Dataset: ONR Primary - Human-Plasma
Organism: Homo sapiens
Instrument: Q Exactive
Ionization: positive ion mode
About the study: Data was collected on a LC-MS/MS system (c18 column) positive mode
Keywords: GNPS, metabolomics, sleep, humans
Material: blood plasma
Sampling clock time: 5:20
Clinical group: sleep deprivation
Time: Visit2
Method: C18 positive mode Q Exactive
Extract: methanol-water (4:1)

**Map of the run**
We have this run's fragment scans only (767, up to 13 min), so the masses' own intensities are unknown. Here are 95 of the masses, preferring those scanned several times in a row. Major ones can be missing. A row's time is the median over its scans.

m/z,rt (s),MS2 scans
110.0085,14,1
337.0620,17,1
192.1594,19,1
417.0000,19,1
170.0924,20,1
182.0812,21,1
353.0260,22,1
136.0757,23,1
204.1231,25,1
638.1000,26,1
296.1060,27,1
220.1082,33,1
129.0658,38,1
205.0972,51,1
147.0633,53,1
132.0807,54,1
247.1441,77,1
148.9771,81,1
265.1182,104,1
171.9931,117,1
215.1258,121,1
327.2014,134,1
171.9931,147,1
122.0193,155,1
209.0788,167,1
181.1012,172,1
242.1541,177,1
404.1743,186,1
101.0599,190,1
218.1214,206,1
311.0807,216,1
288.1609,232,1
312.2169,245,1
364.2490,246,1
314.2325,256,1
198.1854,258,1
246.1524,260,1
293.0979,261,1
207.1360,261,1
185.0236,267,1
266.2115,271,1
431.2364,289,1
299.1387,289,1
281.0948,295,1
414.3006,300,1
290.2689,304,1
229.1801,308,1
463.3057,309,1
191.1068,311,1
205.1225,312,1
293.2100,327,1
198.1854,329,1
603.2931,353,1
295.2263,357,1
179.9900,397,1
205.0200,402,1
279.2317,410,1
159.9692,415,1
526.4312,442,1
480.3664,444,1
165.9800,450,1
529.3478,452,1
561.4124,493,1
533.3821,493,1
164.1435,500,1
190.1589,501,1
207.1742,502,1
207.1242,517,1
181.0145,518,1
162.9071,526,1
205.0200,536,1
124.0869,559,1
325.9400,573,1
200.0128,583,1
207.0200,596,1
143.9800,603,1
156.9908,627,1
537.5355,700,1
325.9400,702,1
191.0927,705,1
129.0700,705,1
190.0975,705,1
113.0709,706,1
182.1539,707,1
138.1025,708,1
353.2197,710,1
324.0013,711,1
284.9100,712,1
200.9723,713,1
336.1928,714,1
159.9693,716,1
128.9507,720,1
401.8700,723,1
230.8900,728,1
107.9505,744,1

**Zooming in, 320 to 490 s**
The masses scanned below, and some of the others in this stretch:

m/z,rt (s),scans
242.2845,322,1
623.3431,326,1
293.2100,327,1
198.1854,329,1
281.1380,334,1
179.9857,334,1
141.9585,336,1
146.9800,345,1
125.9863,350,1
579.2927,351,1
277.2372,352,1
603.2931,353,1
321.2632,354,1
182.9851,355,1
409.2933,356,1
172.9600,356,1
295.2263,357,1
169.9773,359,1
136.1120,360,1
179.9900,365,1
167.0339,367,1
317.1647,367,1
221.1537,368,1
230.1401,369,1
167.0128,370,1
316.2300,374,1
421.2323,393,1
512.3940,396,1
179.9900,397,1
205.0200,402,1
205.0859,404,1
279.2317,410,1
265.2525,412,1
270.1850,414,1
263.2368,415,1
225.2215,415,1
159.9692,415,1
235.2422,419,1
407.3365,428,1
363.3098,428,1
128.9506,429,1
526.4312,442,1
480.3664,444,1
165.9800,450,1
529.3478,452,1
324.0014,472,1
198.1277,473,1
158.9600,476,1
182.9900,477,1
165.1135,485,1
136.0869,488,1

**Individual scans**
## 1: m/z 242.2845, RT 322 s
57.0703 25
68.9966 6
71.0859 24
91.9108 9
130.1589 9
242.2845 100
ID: Ion formula C16H36N+; adduct and structure open. Estimated probability 1.00. Class: Organonitrogen compounds.
Peaks:
  57.0703 C4H9+
  71.0859 C5H11+
  130.1589 C8H20N+
  242.2845 C16H36N+ (precursor)

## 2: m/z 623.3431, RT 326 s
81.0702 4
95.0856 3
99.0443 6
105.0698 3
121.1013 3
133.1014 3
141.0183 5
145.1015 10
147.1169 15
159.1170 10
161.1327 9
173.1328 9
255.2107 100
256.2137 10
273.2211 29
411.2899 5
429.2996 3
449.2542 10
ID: Ion C33H51O11+, likely [M+H]+ of C33H50O11; structure open. Estimated probability 0.95. Class: Steroids and steroid derivatives.
Chance of each structure for C33H50O11 [M+H]+:
  14% CC1C2C(CC3C4CCC5CC(OC6OC(C(=O)O)C(O)C(O)C6O)CCC5(C)C4CCC32C)OC12CCC(C(=O)O)CO2 (in silico)
  86% not listed
Peaks:
  99.0443 C5H7O2+
  141.0183 C6H5O4+
  145.1015 C11H13+
  147.1169 C11H15+
  159.1170 C12H15+
  161.1327 C12H17+
  173.1328 C13H17+
  255.2107 C19H27+
  273.2211 C19H29O+
  411.2899 C27H39O3+
  449.2542 C25H37O7+

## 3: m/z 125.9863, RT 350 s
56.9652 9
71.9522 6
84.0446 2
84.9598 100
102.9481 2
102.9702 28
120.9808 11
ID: Likely calcium adduct ion: CaC3H4NO2+. Estimated probability 0.65.

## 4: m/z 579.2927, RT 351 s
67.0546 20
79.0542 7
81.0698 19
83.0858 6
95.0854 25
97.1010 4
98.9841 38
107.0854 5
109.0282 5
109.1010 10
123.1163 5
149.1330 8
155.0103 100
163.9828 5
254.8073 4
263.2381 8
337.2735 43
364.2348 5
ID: Ion formula probably C27H48O11P+. Estimated probability 0.81. Class: Glycerophospholipids.
Peaks:
  67.0546 C5H7+
  79.0542 C6H7+
  81.0698 C6H9+
  83.0858 C6H11+
  95.0854 C7H11+
  97.1010 C7H13+
  98.9841 H4O4P+
  107.0854 C8H11+
  109.0282 C6H5O2+
  109.1010 C8H13+
  123.1163 C9H15+
  149.1330 C11H17+
  155.0103 C3H8O5P+
  337.2735 C21H37O3+

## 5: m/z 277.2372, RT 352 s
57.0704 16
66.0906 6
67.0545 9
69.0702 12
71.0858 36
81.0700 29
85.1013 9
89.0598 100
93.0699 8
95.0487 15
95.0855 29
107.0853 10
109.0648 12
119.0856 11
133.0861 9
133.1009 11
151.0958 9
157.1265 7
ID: Tentatively 2-[2-(2-nonoxyethoxy)ethoxy]ethanol, CCCCCCCCCOCCOCCOCCO (C15H32O4, [M+H]+). Estimated probability 0.64. Class: Organooxygen compounds.
Chance of each structure for C15H32O4 [M+H]+:
  64% 2-[2-(2-nonoxyethoxy)ethoxy]ethanol, CCCCCCCCCOCCOCCOCCO
  36% not listed
Peaks:
  57.0704 C4H9+
  67.0545 C5H7+
  69.0702 C5H9+
  71.0858 C5H11+
  81.0700 C6H9+
  85.1013 C6H13+
  93.0699 C7H9+
  95.0487 C6H7O+
  95.0855 C7H11+
  107.0853 C8H11+
  109.0648 C7H9O+
  119.0856 C9H11+
  133.1009 C10H13+
  151.0958 C6H15O4+

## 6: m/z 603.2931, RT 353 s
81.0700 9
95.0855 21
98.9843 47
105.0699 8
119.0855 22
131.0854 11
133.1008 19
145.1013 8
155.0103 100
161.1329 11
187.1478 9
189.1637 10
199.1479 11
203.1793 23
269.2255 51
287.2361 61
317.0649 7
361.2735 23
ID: Ion formula probably C29H48O11P+. Estimated probability 0.69.
Peaks:
  81.0700 C6H9+
  95.0855 C7H11+
  98.9843 H4O4P+
  105.0699 C8H9+
  119.0855 C9H11+
  131.0854 C10H11+
  133.1008 C10H13+
  145.1013 C11H13+
  155.0103 C3H8O5P+
  161.1329 C12H17+
  187.1478 C14H19+
  189.1637 C14H21+
  199.1479 C15H19+
  203.1793 C15H23+
  269.2255 C20H29+
  287.2361 C20H31O+
  317.0649 C16H13O7+
  361.2735 C23H37O3+

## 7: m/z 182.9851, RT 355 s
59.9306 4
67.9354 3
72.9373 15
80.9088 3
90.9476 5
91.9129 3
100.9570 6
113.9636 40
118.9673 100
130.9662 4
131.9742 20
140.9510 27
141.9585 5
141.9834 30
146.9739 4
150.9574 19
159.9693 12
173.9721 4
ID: Reads as inorganic or metal-containing ion. Estimated probability 0.80.

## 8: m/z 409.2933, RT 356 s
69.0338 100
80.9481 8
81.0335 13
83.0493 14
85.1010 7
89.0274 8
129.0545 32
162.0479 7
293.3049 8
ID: Ion formula probably C24H41O5+. A better scan would help confirm this. Estimated probability 0.82.
Chance of each structure:
  31% CCCCCC=CCC=CCCCCCCCC(=O)OC1COC2C(O)COC12 as [M+H]+
  3% CCCCCCC(O)CC=CCCCCCCCC(=O)OC1COC2C(O)COC12 as [M+H-H2O]+
  66% not listed
Peaks:
  69.0338 C4H5O+
  81.0335 C5H5O+
  83.0493 C5H7O+
  85.1010 C6H13+
  129.0545 C6H9O3+

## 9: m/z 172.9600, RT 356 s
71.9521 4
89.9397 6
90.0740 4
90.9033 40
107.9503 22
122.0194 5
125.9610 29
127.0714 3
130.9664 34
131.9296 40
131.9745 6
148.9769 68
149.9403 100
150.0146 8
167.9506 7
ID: Reads as inorganic or metal-containing ion. Estimated probability 0.80.

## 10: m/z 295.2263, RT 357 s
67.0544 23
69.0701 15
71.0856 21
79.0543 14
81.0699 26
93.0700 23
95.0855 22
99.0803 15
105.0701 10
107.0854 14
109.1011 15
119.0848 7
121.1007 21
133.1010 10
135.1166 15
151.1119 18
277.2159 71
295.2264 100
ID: Tentatively the lipid FA 18:3;O (C18H30O3, [M+H]+). Estimated probability 0.54.
Peaks:
  67.0544 C5H7+
  69.0701 C5H9+
  71.0856 C5H11+
  79.0543 C6H7+
  81.0699 C6H9+
  93.0700 C7H9+
  95.0855 C7H11+
  99.0803 C6H11O+
  105.0701 C8H9+
  107.0854 C8H11+
  109.1011 C8H13+
  119.0848 C9H11+
  121.1007 C9H13+
  133.1010 C10H13+
  135.1166 C10H15+
  151.1119 C10H15O+
  277.2159 C18H29O2+ (loss of H2O)
  295.2264 C18H31O3+ (precursor)

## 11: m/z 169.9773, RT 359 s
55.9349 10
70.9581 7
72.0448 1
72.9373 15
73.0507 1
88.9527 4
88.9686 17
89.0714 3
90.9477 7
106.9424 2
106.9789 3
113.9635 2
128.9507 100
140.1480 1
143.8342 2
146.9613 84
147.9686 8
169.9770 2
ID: Reads as inorganic or metal-containing ion. Estimated probability 0.80.

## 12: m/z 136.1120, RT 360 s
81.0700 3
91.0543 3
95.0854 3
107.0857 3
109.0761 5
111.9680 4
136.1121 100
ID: Ion formula C9H14N+; adduct and structure open. A better scan would help confirm this. Estimated probability 0.96.
Peaks:
  81.0700 C6H9+ (loss of C3H5N)
  91.0543 C7H7+ (loss of C2H7N)
  95.0854 C7H11+ (loss of C2H3N)
  107.0857 C8H11+ (loss of CH3N)
  136.1121 C9H14N+ (precursor)

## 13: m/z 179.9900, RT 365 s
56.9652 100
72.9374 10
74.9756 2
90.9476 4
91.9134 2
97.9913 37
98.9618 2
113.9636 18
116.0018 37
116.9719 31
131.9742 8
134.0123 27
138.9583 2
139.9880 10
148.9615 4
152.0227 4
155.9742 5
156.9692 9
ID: Reads as inorganic or metal-containing ion. Estimated probability 0.80.

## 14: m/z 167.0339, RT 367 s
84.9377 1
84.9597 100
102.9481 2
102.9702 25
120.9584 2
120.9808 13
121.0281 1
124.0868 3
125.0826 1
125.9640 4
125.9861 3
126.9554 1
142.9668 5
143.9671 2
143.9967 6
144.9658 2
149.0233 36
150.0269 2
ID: Ion C8H7O4+, likely [M+H]+ of C8H6O4; structure open. Much of the strong signal is not assigned to this ion.

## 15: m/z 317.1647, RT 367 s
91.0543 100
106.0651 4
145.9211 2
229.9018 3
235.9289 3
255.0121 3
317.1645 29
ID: Ion C21H21N2O+, likely [M+H]+ of C21H20N2O; structure open. Estimated probability 0.79.
Chance of each structure for C21H20N2O [M+H]+:
  15% N,N-dibenzyl-N'-phenylurea, O=C(Nc1ccccc1)N(Cc1ccccc1)Cc1ccccc1
  85% not listed
Peaks:
  91.0543 C7H7+
  317.1645 C21H21N2O+ (precursor)

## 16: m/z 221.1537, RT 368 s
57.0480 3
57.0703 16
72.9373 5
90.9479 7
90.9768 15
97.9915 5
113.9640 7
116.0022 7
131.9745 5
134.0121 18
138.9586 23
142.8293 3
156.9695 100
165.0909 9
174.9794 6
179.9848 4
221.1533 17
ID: Ion formula probably C14H21O2+. A better scan would help confirm this. Much of the strong signal is not assigned to this ion.

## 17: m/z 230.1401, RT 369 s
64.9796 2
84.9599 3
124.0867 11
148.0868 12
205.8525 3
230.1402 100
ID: Ion formula probably C12H16N5+. Estimated probability 0.81.
Peaks:
  124.0867 C6H10N3+
  148.0868 C8H10N3+ (loss of C4H6N2)
  230.1402 C12H16N5+ (precursor)

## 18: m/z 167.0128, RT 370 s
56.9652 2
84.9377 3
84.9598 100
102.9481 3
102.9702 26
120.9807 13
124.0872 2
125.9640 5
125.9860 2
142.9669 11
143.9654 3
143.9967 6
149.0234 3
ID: Reads as inorganic or metal-containing ion. Estimated probability 0.80.

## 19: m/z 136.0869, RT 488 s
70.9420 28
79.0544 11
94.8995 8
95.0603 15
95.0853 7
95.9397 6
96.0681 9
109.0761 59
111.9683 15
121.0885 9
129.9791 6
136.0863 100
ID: Ion formula C7H10N3+; adduct and structure open. A better scan would help confirm this. Estimated probability 0.98.
Peaks:
  79.0544 C6H7+ (loss of CH3N3)
  95.0603 C5H7N2+ (loss of C2H3N)
  109.0761 C6H9N2+ (loss of HCN)
  136.0863 C7H10N3+ (precursor)

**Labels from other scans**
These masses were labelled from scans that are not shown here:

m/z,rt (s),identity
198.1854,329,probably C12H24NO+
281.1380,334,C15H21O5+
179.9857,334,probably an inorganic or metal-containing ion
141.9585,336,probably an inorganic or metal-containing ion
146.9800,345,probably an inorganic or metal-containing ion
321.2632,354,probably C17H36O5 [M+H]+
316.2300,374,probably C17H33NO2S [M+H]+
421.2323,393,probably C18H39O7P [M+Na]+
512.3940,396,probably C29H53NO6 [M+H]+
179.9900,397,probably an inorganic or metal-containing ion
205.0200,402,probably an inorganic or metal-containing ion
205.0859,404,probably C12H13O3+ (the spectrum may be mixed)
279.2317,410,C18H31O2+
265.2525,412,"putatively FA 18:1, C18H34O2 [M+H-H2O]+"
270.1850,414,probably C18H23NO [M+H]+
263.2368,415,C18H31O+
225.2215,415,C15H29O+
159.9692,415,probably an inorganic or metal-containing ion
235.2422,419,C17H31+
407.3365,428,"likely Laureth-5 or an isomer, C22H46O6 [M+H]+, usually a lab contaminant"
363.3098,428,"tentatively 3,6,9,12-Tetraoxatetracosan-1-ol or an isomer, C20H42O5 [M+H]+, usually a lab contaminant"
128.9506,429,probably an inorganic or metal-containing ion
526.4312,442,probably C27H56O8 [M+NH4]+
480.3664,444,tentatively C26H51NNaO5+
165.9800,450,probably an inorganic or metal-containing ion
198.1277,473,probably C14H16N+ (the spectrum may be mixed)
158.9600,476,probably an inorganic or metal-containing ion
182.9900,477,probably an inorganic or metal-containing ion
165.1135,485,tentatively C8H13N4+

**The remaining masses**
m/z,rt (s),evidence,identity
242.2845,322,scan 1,C16H36N+
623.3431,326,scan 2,probably C33H50O11 [M+H]+
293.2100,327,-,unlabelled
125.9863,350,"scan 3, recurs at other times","probably a calcium adduct ion (perhaps background, or a peak's tail)"
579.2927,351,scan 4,tentatively C27H48O11P+
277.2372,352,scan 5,"tentatively 2-[2-(2-nonoxyethoxy)ethoxy]ethanol, C15H32O4 [M+H]+, usually a lab contaminant"
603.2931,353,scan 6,tentatively C29H48O11P+
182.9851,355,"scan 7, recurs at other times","probably an inorganic or metal-containing ion (perhaps background, or a peak's tail)"
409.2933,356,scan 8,tentatively C24H41O5+
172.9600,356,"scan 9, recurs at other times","probably an inorganic or metal-containing ion (perhaps background, or a peak's tail)"
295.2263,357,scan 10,"tentatively FA 18:3;O, C18H30O3 [M+H]+"
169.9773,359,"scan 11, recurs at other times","probably an inorganic or metal-containing ion (perhaps background, or a peak's tail)"
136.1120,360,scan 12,probably C9H14N+
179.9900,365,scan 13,probably an inorganic or metal-containing ion
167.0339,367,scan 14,probably C8H6O4 [M+H]+ (the spectrum may be mixed)
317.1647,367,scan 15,probably C21H20N2O [M+H]+
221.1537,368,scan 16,tentatively C14H21O2+ (the spectrum may be mixed)
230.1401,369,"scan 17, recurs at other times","tentatively C12H16N5+ (perhaps background, or a peak's tail)"
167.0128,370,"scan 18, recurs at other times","probably an inorganic or metal-containing ion (perhaps background, or a peak's tail)"
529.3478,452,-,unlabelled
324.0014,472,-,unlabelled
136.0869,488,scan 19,probably C7H10N3+